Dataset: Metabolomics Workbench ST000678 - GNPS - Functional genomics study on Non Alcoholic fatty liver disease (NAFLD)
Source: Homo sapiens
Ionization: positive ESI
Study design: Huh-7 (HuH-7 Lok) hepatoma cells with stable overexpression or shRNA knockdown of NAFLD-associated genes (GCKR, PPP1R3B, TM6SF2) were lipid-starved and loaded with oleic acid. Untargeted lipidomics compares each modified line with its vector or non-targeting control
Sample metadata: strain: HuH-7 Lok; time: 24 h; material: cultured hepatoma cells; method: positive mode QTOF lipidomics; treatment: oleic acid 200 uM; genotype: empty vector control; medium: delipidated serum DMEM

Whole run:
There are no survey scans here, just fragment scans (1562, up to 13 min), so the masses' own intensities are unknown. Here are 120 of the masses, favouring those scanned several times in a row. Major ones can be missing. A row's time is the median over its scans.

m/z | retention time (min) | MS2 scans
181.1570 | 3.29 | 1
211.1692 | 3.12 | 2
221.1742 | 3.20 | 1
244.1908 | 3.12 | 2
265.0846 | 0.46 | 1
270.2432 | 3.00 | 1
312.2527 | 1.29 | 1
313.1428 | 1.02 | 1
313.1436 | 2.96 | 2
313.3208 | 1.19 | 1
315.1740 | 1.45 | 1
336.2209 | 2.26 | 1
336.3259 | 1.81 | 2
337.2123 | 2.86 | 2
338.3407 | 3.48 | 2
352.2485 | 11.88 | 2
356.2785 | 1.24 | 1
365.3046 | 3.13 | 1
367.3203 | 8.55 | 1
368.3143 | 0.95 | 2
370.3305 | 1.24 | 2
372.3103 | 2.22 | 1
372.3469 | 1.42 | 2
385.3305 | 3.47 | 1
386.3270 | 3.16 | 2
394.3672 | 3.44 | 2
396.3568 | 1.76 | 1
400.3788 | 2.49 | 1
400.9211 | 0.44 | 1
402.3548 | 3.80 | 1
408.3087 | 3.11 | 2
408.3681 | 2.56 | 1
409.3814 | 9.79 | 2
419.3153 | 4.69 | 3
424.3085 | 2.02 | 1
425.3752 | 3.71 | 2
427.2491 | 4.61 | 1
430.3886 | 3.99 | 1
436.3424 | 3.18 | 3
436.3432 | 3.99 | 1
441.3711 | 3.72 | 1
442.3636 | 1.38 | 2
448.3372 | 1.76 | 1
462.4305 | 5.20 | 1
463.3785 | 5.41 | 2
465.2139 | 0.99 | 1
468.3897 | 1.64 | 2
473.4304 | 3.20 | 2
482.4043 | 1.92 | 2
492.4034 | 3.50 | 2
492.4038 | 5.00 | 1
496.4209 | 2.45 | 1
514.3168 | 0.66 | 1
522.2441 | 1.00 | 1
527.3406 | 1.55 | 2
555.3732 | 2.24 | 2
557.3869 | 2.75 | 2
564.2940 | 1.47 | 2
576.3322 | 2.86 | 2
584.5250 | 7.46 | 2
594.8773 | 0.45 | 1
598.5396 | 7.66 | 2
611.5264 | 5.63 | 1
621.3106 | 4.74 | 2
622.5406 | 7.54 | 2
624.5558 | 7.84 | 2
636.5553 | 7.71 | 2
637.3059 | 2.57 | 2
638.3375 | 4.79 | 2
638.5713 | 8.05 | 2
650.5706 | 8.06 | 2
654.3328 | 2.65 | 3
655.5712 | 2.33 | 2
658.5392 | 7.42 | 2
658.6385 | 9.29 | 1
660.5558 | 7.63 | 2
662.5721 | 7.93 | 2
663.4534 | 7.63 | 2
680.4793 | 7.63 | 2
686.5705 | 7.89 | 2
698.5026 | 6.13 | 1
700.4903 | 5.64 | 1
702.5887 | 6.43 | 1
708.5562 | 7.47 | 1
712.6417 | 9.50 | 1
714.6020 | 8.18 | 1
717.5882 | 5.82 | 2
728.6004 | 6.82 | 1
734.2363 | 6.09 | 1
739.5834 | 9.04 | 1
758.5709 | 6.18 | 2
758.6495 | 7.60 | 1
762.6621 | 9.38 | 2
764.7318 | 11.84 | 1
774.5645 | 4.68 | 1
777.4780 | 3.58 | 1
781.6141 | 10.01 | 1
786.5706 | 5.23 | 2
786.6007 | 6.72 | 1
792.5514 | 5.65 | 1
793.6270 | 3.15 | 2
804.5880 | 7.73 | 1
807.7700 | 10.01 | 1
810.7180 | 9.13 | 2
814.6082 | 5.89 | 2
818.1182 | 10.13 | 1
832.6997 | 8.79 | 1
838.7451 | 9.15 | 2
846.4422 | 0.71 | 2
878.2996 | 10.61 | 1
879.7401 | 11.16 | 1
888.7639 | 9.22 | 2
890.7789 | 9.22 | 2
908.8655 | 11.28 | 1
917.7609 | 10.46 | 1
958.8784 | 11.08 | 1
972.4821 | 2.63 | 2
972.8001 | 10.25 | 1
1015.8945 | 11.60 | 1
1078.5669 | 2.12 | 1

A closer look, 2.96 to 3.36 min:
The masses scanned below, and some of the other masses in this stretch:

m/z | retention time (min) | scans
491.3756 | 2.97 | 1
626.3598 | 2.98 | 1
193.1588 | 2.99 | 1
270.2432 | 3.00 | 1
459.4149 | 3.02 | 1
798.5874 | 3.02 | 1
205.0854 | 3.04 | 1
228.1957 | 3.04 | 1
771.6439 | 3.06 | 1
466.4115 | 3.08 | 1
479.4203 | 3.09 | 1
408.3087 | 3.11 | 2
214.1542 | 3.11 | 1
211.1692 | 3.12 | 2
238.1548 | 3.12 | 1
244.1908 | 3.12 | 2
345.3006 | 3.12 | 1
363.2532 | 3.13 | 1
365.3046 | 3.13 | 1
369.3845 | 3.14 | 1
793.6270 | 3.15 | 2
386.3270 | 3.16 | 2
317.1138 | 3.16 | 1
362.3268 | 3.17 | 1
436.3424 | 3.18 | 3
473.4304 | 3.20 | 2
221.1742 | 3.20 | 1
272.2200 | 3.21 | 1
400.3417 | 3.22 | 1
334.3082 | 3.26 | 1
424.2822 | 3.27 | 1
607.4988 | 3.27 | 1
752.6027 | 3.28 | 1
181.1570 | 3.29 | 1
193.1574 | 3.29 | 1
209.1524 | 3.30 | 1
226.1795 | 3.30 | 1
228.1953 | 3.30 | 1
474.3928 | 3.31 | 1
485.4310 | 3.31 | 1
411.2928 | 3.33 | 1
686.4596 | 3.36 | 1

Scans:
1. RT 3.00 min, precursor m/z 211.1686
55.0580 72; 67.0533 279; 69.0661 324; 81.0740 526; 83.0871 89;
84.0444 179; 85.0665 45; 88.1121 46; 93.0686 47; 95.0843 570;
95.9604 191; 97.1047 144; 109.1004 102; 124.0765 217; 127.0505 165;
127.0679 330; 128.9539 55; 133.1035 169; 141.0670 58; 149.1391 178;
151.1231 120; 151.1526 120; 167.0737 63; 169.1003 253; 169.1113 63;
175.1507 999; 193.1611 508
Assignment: Low-mass fragments fit 151.1231 C9H15N2+, 109.1004 C8H13+.

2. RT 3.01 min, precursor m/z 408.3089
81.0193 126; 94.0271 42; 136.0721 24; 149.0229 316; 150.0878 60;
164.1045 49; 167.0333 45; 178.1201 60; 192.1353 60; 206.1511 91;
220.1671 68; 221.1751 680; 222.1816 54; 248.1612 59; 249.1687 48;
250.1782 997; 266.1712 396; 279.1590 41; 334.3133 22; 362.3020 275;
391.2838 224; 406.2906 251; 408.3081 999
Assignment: Ion formula C24H42NO4+; adduct and structure open. A better scan would help confirm this.

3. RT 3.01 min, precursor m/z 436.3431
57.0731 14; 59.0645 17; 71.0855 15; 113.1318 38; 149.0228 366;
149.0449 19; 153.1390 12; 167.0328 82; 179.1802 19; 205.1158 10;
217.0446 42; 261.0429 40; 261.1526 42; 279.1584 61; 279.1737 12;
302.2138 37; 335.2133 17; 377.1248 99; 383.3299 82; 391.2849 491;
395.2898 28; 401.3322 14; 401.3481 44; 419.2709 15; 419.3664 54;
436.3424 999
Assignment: Ion formula probably C26H46NO4+. A better scan would help confirm this. Confidence 0.82.
Structure candidates for C26H42O4 [M+NH4]+, most likely first: Diisononyl phthalate, CC(C)CCCCCCOC(=O)c1ccccc1C(=O)OCCCCCCC(C)C: 0.08; Octyl decyl phthalate, CCCCCCCCCCOC(=O)c1ccccc1C(=O)OCCCCCCCC: 0.03; Dinonyl phthalate, CCCCCCCCCOC(=O)c1ccccc1C(=O)OCCCCCCCCC: 0.03; not listed: 0.86
Annotated peaks: 113.1318 = C8H17+; 149.0228 = C8H5O3+; 167.0328 = C8H7O4+; 279.1584 = C16H23O4+; 391.2849 = C24H39O4+ (C2H7N lost); 436.3424 = C26H46NO4+ precursor

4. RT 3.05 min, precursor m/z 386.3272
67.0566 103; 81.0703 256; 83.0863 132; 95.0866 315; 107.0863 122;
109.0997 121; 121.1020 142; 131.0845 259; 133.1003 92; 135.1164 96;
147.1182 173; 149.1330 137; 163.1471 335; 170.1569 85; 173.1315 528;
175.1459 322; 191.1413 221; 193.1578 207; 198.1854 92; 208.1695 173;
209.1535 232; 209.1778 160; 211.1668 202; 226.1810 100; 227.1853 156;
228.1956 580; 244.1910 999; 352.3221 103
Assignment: Ranked ion formulas (unconfirmed): C22H44NO4+, score 0.58. If C22H44NO4+: fragments: 244.1910 C13H26NO3+, 228.1956 C13H26NO2+, 226.1810 C13H24NO2+, 209.1535 C13H21O2+, 208.1695 C13H22NO+, 198.1854 C12H24NO+, 193.1578 C13H21O+, 173.1315 C13H17+, 163.1471 C12H19+, 149.1330 C11H17+, 135.1164 C10H15+, 133.1003 C10H13+, 131.0845 C10H11+, 121.1020 C9H13+, 107.0863 C8H11+, 83.0863 C6H11+, 81.0703 C6H9+.

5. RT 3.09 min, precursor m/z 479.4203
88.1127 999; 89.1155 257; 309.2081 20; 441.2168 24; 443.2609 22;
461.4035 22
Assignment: Low-mass fragments fit 88.1127 C5H14N+. Ranked ion formulas (unconfirmed): C29H55N2O3+, score 0.17.

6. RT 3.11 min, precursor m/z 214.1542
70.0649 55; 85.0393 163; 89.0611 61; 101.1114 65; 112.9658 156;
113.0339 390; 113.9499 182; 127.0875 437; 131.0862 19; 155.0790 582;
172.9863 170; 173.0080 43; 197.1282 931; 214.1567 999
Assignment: Mass differences fit NH3 to 197.1282. Low-mass fragments fit 127.0875 C6H11N2O+, 113.0339 C4H5N2O2+, 85.0393 C3H5N2O+, 70.0649 C4H8N+.

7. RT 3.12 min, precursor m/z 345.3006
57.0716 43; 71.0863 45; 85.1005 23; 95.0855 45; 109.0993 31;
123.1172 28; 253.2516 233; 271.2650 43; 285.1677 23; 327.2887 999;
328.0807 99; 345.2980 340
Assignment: Ion formula C20H41O4+; adduct and structure open. Confidence 1.00.
Annotated peaks: 71.0863 = C5H11+; 95.0855 = C7H11+; 253.2516 = C17H33O+ (C3H8O3 lost); 327.2887 = C20H39O3+ (H2O lost); 345.2980 = C20H41O4+ precursor

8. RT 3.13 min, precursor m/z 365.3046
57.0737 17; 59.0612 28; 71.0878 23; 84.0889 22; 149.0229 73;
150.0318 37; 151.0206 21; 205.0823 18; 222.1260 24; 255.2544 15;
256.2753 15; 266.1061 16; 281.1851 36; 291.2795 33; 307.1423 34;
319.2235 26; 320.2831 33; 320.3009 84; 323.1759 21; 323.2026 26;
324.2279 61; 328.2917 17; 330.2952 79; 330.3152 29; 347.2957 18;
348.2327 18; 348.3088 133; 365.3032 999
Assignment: Ion formula probably C23H41O3+.

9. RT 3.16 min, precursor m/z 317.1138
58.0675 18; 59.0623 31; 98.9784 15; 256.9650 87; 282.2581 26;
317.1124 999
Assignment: Ion formula probably C19H18NaO3+. Another ion of the same compound would help confirm this.

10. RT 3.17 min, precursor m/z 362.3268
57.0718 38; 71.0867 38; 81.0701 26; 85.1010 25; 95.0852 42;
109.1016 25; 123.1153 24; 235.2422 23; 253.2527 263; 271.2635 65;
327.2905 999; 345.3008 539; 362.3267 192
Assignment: Probably MG 17:0, C20H40O4, as [M+NH4]+. Confidence 0.83.
Annotated peaks: 95.0852 = C7H11+; 253.2527 = C17H33O+; 271.2635 = C17H35O2+ (C3H9NO2 lost); 327.2905 = C20H39O3+ (H2O + NH3 lost); 345.3008 = C20H41O4+ (NH3 lost); 362.3267 = C20H44NO4+ precursor

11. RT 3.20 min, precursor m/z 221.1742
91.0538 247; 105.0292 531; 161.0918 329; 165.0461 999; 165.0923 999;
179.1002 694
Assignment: Not annotated.

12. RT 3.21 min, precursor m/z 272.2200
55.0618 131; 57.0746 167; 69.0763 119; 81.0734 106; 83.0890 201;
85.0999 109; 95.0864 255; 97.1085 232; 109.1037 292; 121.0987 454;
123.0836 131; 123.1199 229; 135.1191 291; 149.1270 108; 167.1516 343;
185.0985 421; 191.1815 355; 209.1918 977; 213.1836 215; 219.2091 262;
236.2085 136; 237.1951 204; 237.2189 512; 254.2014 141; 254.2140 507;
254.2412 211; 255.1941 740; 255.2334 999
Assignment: Mass differences fit NH3 to 255.1941.

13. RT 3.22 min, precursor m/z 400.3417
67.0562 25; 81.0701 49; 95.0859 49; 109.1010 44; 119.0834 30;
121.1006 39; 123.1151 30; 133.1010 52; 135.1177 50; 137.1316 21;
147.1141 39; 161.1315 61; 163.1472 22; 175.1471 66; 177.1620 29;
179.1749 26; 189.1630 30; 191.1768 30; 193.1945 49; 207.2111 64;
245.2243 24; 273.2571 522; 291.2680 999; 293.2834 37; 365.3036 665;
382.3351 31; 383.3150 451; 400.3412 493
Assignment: Ion formula C23H46NO4+; adduct and structure open. Confidence 1.00.
Annotated peaks: 81.0701 = C6H9+; 95.0859 = C7H11+; 109.1010 = C8H13+; 133.1010 = C10H13+; 135.1177 = C10H15+; 161.1315 = C12H17+; 175.1471 = C13H19+; 193.1945 = C14H25+; 207.2111 = C15H27+; 273.2571 = C20H33+; 291.2680 = C20H35O+; 365.3036 = C23H41O3+ (H2O + NH3 lost); 383.3150 = C23H43O4+ (NH3 lost); 400.3412 = C23H46NO4+ precursor

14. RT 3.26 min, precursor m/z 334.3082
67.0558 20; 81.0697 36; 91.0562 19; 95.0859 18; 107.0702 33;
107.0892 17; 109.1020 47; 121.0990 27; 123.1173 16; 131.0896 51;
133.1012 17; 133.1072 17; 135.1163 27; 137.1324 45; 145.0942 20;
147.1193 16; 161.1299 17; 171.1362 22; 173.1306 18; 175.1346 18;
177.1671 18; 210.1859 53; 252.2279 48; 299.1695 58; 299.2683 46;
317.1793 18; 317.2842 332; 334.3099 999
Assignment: Ion formula probably C22H40NO+. A better scan would help confirm this. Confidence 0.90.
Annotated peaks: 81.0697 = C6H9+; 95.0859 = C7H11+; 109.1020 = C8H13+; 123.1173 = C9H15+; 133.1012 = C10H13+; 135.1163 = C10H15+; 137.1324 = C10H17+; 210.1859 = C13H24NO+; 317.2842 = C22H37O+ (NH3 lost); 334.3099 = C22H40NO+ precursor

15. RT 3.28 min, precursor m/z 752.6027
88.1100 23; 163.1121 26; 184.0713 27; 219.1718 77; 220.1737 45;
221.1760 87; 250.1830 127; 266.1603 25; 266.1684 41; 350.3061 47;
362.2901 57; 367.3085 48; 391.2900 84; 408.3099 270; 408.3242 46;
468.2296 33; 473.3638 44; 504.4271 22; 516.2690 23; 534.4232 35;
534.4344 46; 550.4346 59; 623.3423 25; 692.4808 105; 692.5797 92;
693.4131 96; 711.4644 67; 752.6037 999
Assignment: Mass differences fit C2H4O2 to 692.5797. Low-mass fragments fit 163.1121 C11H15O+.

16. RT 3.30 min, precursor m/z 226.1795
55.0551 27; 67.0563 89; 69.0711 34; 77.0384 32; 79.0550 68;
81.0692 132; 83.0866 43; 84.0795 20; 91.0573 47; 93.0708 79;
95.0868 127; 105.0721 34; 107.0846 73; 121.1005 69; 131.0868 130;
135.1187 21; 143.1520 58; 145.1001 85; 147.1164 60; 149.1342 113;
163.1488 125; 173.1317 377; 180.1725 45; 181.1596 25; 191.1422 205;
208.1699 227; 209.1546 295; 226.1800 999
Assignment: Ion formula C13H24NO2+; adduct and structure open. Confidence 1.00.
Annotated peaks: 55.0551 = C4H7+; 77.0384 = C6H5+; 79.0550 = C6H7+; 81.0692 = C6H9+; 93.0708 = C7H9+; 107.0846 = C8H11+; 121.1005 = C9H13+; 145.1001 = C11H13+; 147.1164 = C11H15+; 163.1488 = C12H19+ (CH5NO2 lost); 173.1317 = C13H17+ (2 H2O + NH3 lost); 181.1596 = C12H21O+ (CH3NO lost); 191.1422 = C13H19O+ (H2O + NH3 lost); 208.1699 = C13H22NO+ (H2O lost); 209.1546 = C13H21O2+ (NH3 lost); 226.1800 = C13H24NO2+ precursor

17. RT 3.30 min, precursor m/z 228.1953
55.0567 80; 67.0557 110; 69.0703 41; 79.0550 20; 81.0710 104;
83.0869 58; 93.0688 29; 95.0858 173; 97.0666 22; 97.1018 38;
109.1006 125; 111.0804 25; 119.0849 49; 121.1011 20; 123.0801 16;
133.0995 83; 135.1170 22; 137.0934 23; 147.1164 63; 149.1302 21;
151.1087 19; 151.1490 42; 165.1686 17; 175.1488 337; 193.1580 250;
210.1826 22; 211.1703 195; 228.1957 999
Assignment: Ion formula C13H26NO2+; adduct and structure open. Confidence 1.00.
Annotated peaks: 69.0703 = C5H9+; 79.0550 = C6H7+; 93.0688 = C7H9+; 95.0858 = C7H11+; 97.1018 = C7H13+; 109.1006 = C8H13+; 111.0804 = C7H11O+; 119.0849 = C9H11+; 121.1011 = C9H13+; 123.0801 = C8H11O+; 135.1170 = C10H15+; 147.1164 = C11H15+; 151.1490 = C11H19+ (C2H7NO2 lost); 175.1488 = C13H19+ (2 H2O + NH3 lost); 193.1580 = C13H21O+ (H2O + NH3 lost); 211.1703 = C13H23O2+ (NH3 lost); 228.1957 = C13H26NO2+ precursor

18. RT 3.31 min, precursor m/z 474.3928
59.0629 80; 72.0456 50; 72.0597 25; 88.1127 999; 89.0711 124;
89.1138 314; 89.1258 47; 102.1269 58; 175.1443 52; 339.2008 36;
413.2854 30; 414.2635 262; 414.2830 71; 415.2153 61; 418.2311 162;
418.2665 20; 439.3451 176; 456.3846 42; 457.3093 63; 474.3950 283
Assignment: Low-mass fragments fit 102.1269 C6H16N+, 89.0711 C3H9N2O+, 88.1127 C5H14N+.

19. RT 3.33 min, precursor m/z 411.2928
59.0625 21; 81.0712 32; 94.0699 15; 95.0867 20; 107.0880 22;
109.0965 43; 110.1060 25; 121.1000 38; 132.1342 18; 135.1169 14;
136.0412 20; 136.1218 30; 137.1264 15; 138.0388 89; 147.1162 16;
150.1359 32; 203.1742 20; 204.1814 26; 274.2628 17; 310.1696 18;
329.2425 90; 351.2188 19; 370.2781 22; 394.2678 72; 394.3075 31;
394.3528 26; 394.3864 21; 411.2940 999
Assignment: Mass differences fit NH3 to 394.2678. Low-mass fragments fit 147.1162 C11H15+, 135.1169 C10H15+.

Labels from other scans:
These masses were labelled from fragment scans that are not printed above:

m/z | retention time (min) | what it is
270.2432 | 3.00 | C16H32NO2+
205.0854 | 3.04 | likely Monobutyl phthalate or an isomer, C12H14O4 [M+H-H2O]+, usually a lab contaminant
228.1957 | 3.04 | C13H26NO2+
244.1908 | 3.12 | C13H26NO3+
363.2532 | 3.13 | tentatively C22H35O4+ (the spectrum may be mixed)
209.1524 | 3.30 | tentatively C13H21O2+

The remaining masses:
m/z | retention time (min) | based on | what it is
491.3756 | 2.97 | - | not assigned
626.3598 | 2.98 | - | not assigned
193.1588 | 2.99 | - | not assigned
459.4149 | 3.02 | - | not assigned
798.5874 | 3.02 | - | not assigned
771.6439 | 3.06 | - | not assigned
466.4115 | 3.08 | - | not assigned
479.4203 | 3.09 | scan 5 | not assigned
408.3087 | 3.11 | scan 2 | probably C24H42NO4+
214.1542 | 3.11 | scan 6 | not assigned
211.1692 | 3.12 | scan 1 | not assigned
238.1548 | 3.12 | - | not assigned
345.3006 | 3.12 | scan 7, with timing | probably [M+H]+ of the molecule that gives 362.3268 (likely MG 17:0)
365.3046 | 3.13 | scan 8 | tentatively C23H41O3+
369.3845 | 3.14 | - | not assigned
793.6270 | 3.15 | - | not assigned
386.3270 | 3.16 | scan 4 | not assigned
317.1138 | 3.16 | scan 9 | tentatively C19H18NaO3+
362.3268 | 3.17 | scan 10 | likely MG 17:0, C20H40O4 [M+NH4]+
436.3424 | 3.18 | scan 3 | tentatively C26H46NO4+
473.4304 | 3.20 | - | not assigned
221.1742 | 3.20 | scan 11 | not assigned
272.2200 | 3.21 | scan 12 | not assigned
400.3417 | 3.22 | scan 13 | C23H46NO4+
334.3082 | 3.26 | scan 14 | tentatively C22H40NO+
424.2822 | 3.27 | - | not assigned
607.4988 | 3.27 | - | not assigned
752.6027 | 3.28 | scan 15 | not assigned
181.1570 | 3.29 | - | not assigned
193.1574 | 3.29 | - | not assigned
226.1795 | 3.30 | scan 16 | C13H24NO2+
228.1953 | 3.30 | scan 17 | C13H26NO2+
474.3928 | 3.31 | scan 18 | not assigned
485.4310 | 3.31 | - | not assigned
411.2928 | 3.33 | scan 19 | not assigned
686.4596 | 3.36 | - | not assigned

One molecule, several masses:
- At 3.17 min, 2 masses probably come from one molecule, likely MG 17:0 (C20H40O4): 362.3268 [M+NH4]+ and 345.3006 [M+H]+.